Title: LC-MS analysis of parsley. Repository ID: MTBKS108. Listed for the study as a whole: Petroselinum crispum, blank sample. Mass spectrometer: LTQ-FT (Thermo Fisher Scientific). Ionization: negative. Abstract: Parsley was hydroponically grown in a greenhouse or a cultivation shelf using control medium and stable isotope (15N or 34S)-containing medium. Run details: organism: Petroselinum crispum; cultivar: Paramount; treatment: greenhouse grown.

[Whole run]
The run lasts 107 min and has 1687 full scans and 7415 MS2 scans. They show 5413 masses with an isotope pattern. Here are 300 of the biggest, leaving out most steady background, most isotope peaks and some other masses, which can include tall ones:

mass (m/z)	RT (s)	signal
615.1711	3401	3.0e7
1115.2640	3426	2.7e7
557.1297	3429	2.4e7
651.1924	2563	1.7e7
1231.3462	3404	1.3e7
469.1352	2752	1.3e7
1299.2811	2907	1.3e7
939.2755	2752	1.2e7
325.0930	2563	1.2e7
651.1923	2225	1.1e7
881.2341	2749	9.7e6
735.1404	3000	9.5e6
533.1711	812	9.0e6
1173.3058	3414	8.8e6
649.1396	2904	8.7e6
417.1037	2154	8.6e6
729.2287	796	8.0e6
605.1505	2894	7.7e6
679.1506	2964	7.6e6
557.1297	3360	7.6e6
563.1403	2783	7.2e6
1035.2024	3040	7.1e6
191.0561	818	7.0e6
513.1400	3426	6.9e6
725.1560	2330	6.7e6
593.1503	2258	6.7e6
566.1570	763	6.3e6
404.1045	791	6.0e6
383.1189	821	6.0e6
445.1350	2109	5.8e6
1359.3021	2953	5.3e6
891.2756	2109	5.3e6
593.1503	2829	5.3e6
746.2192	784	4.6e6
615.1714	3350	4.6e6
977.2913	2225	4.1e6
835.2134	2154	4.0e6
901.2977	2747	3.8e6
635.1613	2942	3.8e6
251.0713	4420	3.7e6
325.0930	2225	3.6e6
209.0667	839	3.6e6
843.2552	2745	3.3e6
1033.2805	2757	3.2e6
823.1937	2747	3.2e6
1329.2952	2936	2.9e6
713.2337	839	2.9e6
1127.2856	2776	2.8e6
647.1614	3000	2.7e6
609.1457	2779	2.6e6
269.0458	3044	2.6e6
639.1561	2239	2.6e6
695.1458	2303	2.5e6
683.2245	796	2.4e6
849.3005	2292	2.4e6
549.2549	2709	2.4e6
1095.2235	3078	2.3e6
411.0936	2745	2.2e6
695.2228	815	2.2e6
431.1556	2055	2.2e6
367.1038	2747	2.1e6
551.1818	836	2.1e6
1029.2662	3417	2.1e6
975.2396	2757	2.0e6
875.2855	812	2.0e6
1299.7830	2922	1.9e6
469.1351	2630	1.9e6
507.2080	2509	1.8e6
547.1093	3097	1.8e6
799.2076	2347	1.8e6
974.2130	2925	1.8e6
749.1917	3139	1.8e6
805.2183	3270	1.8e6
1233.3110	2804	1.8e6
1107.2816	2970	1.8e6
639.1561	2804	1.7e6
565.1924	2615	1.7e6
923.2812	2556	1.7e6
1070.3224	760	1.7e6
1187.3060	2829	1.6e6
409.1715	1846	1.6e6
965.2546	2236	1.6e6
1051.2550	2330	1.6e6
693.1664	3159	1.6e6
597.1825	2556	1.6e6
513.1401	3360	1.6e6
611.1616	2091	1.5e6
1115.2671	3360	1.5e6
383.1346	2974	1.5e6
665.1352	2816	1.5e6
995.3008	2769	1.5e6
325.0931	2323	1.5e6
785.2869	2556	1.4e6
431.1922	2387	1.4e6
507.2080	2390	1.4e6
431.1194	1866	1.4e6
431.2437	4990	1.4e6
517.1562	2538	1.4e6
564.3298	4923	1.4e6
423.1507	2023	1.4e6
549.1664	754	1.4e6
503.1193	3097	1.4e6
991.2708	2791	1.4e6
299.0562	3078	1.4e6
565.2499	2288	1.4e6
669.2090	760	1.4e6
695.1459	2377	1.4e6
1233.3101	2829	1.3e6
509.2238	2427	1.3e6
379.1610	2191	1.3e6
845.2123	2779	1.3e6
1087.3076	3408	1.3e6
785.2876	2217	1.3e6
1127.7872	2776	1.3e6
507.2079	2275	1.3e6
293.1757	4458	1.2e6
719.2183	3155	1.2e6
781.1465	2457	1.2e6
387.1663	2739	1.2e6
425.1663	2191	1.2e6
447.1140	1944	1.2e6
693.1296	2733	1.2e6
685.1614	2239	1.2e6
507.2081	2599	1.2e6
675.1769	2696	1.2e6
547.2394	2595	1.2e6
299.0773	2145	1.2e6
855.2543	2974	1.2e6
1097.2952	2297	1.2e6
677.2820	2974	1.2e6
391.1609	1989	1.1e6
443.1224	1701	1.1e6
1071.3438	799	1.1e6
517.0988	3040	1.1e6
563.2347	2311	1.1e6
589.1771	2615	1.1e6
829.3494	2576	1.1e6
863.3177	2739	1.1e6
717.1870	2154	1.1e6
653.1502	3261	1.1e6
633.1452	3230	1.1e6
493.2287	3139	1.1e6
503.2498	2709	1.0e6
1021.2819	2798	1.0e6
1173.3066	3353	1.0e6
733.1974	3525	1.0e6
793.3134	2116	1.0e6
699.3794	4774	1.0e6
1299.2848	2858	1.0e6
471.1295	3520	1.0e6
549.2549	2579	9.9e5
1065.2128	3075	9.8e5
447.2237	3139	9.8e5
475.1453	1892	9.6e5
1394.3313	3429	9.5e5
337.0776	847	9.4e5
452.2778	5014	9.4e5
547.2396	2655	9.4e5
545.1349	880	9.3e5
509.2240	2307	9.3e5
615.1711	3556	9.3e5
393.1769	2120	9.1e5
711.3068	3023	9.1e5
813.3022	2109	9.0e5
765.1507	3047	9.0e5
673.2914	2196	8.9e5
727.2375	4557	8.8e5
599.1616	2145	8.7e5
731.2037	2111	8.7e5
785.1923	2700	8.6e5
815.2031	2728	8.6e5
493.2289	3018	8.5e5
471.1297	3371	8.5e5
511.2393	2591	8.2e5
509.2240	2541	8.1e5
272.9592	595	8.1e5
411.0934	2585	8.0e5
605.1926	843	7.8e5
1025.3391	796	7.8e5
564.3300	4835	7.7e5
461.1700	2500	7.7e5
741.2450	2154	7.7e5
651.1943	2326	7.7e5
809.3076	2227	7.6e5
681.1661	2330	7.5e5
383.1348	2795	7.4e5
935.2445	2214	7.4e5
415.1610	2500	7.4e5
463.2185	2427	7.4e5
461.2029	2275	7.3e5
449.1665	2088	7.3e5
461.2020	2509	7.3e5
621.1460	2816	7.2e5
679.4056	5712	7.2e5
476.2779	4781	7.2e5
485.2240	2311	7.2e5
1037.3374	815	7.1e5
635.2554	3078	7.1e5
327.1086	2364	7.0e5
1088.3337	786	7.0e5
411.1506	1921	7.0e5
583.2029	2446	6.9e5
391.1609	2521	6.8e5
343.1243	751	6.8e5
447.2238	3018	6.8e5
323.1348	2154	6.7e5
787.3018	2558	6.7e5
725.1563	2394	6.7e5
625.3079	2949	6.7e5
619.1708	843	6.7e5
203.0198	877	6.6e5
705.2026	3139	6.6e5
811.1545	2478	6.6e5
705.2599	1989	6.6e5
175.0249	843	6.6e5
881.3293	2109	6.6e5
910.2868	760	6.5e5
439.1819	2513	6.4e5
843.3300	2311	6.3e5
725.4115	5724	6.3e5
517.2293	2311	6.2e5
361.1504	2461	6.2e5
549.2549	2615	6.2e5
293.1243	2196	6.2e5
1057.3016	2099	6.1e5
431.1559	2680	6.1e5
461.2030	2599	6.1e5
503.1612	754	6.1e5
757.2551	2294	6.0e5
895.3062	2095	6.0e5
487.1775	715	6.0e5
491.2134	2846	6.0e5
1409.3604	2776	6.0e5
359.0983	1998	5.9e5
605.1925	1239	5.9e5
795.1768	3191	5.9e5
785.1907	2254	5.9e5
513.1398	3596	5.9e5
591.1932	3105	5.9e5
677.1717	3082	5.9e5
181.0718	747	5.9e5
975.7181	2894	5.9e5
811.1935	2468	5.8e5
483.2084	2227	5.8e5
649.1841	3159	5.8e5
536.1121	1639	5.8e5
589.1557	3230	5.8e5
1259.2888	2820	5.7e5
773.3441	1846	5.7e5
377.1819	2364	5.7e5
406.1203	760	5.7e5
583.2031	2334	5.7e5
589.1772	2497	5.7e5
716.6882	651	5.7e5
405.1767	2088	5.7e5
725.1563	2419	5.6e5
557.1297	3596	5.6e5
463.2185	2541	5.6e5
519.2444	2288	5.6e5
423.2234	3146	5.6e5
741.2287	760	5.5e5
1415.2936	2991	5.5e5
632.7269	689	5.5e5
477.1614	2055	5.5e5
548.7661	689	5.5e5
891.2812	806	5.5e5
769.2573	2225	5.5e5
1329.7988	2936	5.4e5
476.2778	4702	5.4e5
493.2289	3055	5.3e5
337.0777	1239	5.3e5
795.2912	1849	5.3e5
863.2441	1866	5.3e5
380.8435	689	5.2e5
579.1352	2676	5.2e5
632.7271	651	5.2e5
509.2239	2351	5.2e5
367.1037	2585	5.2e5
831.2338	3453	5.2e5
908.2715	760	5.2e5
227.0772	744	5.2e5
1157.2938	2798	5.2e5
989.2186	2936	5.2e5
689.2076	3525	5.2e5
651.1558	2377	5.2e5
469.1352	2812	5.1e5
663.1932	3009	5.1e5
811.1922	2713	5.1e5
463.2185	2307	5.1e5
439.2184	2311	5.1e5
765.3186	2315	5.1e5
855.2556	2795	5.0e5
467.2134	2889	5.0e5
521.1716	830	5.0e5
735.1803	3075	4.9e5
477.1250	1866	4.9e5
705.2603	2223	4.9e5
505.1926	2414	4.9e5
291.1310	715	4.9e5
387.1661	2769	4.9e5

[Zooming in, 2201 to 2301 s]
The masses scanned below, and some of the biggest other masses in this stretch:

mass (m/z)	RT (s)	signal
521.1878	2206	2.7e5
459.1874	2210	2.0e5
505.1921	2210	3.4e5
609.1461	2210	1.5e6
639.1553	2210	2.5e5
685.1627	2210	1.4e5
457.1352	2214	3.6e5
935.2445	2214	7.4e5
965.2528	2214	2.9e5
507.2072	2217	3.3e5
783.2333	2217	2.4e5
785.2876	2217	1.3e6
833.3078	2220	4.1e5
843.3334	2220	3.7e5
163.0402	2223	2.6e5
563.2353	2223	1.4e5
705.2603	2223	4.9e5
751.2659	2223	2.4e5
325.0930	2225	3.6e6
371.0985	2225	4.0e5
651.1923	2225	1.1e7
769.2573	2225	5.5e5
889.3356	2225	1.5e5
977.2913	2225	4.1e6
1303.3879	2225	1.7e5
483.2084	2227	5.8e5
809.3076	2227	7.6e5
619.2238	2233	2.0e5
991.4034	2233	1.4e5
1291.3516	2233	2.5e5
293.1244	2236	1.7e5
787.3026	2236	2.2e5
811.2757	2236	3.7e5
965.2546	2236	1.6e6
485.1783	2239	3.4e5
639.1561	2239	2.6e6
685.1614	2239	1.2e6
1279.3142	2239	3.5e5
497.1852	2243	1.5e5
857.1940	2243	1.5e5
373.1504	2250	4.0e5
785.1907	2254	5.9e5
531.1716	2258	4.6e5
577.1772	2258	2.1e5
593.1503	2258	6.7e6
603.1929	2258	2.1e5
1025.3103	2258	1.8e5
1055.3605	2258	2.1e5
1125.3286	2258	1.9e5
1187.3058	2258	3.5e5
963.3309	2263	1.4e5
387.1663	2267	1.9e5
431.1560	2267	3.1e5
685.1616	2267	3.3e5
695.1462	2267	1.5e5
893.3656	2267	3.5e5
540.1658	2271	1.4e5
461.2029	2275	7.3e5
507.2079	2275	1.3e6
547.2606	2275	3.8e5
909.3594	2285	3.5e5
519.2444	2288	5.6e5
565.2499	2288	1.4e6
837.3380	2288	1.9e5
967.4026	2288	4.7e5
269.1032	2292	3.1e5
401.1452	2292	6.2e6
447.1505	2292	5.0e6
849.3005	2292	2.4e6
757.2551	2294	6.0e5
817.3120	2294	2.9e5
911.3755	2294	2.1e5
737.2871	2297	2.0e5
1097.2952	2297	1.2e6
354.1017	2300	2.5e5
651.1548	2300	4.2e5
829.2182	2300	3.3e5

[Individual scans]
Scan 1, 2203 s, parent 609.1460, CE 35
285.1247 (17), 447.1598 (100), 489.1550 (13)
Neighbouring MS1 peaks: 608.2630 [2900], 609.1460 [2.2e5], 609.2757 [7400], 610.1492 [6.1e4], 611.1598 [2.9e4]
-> Tentative composition C27H29O16-. A better scan would help confirm this. Some main peaks are unassigned, so the spectrum may be mixed.

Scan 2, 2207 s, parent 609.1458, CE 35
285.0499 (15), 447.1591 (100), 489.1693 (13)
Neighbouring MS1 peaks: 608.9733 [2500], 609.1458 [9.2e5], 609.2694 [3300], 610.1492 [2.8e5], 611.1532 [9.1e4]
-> Ion formula C27H29O16-; adduct and structure open. A better scan would help confirm this. Some main peaks are unassigned, so the spectrum may be mixed.

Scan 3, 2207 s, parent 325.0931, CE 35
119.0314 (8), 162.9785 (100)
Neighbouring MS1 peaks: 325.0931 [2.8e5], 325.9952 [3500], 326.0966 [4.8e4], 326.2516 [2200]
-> Tentative composition C15H17O8-. A better scan would help confirm this. Some main peaks are unassigned, so the spectrum may be mixed.

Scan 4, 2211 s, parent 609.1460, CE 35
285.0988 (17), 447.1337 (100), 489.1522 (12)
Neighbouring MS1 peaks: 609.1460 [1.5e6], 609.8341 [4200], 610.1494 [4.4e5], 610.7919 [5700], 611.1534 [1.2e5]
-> Tentative composition C27H29O16-. A better scan would help confirm this.

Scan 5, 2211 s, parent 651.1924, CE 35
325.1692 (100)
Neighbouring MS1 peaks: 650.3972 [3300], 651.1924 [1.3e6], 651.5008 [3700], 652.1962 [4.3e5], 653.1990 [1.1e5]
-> Tentative composition C30H35O16-. A better scan would help confirm this. Some main peaks are unassigned, so the spectrum may be mixed.

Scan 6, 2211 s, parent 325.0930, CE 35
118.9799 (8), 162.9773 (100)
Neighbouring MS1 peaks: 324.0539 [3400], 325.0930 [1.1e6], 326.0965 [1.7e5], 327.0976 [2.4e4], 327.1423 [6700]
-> Tentative composition C15H17O8-. A better scan would help confirm this. Some main peaks are unassigned, so the spectrum may be mixed.

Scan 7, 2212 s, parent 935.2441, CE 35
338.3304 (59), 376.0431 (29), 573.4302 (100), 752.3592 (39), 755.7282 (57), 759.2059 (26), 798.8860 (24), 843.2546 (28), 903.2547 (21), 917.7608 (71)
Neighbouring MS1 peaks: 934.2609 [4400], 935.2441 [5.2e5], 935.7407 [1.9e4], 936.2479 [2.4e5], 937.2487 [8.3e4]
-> Tentative composition C42H47O24-. Some main peaks are unassigned, so the spectrum may be mixed.

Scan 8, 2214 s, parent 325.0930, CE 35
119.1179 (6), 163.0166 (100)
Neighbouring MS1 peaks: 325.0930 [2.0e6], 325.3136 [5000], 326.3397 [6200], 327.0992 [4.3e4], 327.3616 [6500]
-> Tentative composition C15H17O8-. May be an in-source fragment. Some main peaks are unassigned, so the spectrum may be mixed.

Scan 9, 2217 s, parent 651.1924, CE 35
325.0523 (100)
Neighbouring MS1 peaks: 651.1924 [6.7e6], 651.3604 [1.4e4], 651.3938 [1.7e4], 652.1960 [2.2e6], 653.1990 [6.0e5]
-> Ion formula C30H35O16-; adduct and structure open.

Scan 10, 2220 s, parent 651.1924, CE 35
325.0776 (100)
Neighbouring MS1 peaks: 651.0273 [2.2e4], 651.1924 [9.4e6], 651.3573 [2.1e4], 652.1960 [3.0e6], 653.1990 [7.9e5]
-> Tentative composition C30H35O16-. A better scan would help confirm this. (p = 0.86).
Fragment ions: 325.0776 = C11H17O11-

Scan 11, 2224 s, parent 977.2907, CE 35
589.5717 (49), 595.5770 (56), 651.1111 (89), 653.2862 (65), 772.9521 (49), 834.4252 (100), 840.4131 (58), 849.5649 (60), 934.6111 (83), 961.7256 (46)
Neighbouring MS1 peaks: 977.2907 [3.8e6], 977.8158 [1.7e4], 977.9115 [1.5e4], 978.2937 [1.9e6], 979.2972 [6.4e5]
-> Tentative composition C45H53O24-. A better scan would help confirm this. Some main peaks are unassigned, so the spectrum may be mixed.

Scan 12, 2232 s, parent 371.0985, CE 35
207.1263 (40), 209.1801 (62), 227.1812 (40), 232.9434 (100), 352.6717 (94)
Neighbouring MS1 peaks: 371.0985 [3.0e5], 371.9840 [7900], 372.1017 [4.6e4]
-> Tentative composition C16H19O10-. Another ion of the same compound would help confirm this. Some main peaks are unassigned, so the spectrum may be mixed.

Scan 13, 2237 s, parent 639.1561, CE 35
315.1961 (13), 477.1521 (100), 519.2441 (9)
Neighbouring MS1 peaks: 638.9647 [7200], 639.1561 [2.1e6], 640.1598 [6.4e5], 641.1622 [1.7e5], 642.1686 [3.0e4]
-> Tentative composition C28H31O17-. Another ion of the same compound would help confirm this.

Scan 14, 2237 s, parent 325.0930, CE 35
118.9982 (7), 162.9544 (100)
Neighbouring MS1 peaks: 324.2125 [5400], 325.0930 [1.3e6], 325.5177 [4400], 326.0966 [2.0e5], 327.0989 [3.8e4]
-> Tentative composition C15H17O8-. A better scan would help confirm this. Some main peaks are unassigned, so the spectrum may be mixed.

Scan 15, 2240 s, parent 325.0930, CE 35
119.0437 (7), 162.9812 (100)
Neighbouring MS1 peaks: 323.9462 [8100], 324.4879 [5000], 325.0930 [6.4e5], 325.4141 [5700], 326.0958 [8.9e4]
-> Tentative composition C15H17O8-. A better scan would help confirm this. Some main peaks are unassigned, so the spectrum may be mixed.

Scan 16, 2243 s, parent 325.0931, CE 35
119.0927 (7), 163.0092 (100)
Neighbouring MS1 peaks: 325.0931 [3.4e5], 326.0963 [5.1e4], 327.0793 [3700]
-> Tentative composition C15H17O8-. A better scan would help confirm this. Some main peaks are unassigned, so the spectrum may be mixed.

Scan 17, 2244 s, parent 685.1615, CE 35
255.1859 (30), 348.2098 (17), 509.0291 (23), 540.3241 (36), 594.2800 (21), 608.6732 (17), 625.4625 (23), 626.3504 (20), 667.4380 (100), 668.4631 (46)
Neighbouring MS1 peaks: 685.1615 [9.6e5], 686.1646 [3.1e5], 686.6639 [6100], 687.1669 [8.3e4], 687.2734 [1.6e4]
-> Tentative composition C29H33O19-. A better scan would help confirm this. Some main peaks are unassigned, so the spectrum may be mixed.

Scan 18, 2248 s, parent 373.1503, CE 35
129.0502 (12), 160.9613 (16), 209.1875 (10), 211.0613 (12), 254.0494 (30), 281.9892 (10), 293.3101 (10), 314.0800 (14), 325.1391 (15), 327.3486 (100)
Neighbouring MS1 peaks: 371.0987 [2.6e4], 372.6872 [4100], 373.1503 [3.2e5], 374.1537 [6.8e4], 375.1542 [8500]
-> Tentative composition C17H25O9-. A better scan would help confirm this. Some main peaks are unassigned, so the spectrum may be mixed.

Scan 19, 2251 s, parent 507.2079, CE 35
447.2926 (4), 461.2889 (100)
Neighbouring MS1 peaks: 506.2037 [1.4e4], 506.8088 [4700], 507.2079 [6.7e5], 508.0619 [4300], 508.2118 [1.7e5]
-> Ion formula C22H35O13-; adduct and structure open. A better scan would help confirm this. Some main peaks are unassigned, so the spectrum may be mixed.

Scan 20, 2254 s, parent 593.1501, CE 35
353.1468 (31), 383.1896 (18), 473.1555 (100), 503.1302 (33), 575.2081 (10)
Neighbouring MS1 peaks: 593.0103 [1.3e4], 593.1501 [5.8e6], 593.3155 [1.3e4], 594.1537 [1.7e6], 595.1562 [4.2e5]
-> Ion formula C27H29O15-; adduct and structure open. A better scan would help confirm this. Some main peaks are unassigned, so the spectrum may be mixed.

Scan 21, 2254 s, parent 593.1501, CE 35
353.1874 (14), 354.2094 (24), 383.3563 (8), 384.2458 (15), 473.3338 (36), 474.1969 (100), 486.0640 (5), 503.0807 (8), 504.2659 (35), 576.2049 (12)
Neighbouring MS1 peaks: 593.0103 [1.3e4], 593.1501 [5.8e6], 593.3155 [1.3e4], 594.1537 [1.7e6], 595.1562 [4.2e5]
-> Tentative composition C27H29O15-. A better scan would help confirm this. Some main peaks are unassigned, so the spectrum may be mixed.

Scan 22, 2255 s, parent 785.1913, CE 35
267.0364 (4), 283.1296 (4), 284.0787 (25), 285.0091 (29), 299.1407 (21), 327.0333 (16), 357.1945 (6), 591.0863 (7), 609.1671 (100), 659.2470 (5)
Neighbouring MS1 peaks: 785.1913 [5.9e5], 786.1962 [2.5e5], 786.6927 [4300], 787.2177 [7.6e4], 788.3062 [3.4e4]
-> Tentative composition C37H37O19-.

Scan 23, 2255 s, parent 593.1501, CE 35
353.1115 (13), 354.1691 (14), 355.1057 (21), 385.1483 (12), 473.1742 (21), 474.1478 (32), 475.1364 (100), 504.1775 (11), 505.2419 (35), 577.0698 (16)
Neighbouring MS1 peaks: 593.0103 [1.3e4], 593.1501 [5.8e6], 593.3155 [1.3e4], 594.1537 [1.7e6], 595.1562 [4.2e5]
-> Tentative composition C27H29O15-. A better scan would help confirm this. Some main peaks are unassigned, so the spectrum may be mixed.

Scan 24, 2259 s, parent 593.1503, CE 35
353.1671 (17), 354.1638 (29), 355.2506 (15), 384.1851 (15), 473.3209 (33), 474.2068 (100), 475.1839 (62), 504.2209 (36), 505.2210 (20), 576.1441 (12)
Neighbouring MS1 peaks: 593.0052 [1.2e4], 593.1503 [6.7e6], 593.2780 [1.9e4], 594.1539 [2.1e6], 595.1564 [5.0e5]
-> Tentative composition C27H29O15-. A better scan would help confirm this. Some main peaks are unassigned, so the spectrum may be mixed.

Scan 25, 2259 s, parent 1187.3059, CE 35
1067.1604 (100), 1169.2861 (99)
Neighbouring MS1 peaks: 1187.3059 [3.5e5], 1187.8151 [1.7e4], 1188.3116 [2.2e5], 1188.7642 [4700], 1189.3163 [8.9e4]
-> Tentative composition C54H59O30-. A better scan would help confirm this. Some main peaks are unassigned, so the spectrum may be mixed.

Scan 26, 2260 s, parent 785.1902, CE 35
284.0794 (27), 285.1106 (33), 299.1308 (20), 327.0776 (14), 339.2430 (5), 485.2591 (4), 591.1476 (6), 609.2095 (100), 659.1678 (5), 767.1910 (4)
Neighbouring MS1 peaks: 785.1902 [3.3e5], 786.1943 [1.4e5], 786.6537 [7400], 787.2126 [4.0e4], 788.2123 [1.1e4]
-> Tentative composition C37H37O19-. A better scan would help confirm this.

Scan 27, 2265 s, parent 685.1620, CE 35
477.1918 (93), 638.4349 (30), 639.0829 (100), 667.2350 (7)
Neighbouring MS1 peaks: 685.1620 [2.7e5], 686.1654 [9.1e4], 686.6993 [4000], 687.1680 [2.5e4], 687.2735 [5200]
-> Tentative composition C29H33O19-. Some main peaks are unassigned, so the spectrum may be mixed.

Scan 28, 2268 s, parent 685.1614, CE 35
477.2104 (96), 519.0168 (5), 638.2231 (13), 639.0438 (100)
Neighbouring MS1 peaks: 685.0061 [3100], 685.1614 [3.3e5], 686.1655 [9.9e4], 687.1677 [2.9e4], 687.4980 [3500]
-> Tentative composition C29H33O19-. A better scan would help confirm this. Some main peaks are unassigned, so the spectrum may be mixed.

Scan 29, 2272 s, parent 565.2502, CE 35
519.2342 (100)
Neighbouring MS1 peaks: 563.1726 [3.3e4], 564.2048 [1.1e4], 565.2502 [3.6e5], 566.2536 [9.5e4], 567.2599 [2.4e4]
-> Ranked ion formulas (unconfirmed): C38H33N2O3- 0.10. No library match.

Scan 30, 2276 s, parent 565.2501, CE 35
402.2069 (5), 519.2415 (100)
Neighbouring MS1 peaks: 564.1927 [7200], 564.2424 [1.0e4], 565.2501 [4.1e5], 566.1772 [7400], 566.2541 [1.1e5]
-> Ranked ion formulas (unconfirmed): C33H36F3N2OS- 0.53. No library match.

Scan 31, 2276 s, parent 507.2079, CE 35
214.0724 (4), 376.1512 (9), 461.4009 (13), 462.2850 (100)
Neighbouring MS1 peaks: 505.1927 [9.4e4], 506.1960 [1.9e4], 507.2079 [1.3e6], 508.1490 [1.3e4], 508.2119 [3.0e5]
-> Ion formula C22H35O13-; adduct and structure open. A better scan would help confirm this. Some main peaks are unassigned, so the spectrum may be mixed.

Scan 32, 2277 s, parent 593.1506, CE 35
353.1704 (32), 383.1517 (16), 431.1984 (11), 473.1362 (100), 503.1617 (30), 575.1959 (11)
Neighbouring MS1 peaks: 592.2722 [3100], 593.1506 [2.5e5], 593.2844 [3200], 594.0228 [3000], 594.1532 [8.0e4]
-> Tentative composition C27H29O15-. A better scan would help confirm this. Some main peaks are unassigned, so the spectrum may be mixed.

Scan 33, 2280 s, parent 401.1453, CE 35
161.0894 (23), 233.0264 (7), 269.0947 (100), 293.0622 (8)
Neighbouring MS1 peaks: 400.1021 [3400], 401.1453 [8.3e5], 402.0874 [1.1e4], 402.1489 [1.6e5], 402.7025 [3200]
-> Ion formula C18H25O10-; adduct and structure open. A better scan would help confirm this. Some main peaks are unassigned, so the spectrum may be mixed.

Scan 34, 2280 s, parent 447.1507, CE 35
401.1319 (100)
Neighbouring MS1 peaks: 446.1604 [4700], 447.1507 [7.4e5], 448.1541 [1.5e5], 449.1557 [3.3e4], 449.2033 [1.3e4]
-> Ion formula C19H27O12-; adduct and structure open. Another ion of the same compound would help confirm this. Some main peaks are unassigned, so the spectrum may be mixed.

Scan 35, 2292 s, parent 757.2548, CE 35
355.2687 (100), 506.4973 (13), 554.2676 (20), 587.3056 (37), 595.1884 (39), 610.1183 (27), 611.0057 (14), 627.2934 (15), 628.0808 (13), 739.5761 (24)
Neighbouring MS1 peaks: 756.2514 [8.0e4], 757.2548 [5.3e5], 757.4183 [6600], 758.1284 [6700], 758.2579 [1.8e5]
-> Tentative composition C34H45O19-. A better scan would help confirm this. Some main peaks are unassigned, so the spectrum may be mixed.

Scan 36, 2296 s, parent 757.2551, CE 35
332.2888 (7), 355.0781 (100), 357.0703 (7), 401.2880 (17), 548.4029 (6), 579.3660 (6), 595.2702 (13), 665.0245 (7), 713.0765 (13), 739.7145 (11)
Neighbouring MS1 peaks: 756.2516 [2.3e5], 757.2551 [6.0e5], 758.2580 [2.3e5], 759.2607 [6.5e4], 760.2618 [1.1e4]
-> Tentative composition C34H45O19-. A better scan would help confirm this. (p = 0.84)

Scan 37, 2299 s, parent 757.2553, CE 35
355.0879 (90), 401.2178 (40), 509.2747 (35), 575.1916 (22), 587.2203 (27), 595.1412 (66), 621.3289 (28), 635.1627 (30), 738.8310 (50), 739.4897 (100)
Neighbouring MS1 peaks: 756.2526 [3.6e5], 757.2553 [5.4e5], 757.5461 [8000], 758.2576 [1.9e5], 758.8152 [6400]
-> Tentative composition C34H45O19-. Some main peaks are unassigned, so the spectrum may be mixed.

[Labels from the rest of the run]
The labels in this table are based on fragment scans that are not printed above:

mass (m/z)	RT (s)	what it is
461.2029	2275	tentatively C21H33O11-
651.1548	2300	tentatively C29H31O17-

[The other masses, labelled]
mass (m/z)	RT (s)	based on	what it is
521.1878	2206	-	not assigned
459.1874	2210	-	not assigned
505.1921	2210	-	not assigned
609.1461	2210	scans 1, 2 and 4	tentatively C27H29O16- (the spectrum may be mixed)
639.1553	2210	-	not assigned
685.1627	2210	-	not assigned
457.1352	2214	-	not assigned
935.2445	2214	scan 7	tentatively C42H47O24- (the spectrum may be mixed)
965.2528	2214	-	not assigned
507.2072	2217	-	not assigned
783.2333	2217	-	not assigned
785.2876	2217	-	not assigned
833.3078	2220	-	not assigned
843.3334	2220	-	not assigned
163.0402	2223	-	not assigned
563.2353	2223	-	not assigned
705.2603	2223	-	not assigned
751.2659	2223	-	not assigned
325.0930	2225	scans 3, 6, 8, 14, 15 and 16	tentatively C15H17O8- (the spectrum may be mixed)
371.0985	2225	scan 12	tentatively C16H19O10- (the spectrum may be mixed)
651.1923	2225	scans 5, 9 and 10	tentatively C30H35O16- (the spectrum may be mixed)
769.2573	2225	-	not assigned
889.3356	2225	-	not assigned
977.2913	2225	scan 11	tentatively C45H53O24- (the spectrum may be mixed)
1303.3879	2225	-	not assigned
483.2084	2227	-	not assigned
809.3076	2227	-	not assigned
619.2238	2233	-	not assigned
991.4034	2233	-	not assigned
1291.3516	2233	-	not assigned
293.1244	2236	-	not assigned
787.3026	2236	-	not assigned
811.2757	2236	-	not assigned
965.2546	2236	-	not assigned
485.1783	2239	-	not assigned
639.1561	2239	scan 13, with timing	probably [M-H]- of the molecule that gives 685.1614 (tentatively C28H32O17)
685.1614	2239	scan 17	tentatively C29H33O19- (the spectrum may be mixed), which with 639.1561 and 1279.3142 fits [M+HCOO]- of C28H32O17
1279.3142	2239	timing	probably [2M-H]- of the molecule that gives 685.1614 (tentatively C28H32O17)
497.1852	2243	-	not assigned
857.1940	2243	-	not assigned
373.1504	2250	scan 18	tentatively C17H25O9- (the spectrum may be mixed)
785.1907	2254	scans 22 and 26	tentatively C37H37O19-
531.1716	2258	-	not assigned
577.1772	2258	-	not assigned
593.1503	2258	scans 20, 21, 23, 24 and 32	probably C27H29O15- (the spectrum may be mixed)
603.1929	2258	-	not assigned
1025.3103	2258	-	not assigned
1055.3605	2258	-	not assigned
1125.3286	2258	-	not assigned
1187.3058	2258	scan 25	tentatively C54H59O30- (the spectrum may be mixed)
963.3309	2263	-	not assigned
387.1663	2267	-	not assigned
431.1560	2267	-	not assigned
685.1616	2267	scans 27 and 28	tentatively C29H33O19- (the spectrum may be mixed)
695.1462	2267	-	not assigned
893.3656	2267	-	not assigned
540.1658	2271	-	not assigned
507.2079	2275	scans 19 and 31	probably C22H35O13- (the spectrum may be mixed)
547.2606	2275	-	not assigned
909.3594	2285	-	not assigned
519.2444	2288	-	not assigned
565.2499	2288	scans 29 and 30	not assigned
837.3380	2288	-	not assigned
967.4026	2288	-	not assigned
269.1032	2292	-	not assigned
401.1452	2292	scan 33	probably C18H25O10- (the spectrum may be mixed)
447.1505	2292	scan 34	probably C19H27O12- (the spectrum may be mixed)
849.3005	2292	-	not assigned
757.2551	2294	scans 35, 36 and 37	tentatively C34H45O19- (the spectrum may be mixed)
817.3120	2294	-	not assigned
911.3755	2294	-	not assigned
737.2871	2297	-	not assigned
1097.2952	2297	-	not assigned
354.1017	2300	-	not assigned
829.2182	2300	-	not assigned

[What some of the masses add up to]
- At 2239 s, 3 masses probably come from one molecule, C28H32O17: 685.1614 [M+HCOO]-, 639.1561 [M-H]- and 1279.3142 [2M-H]-.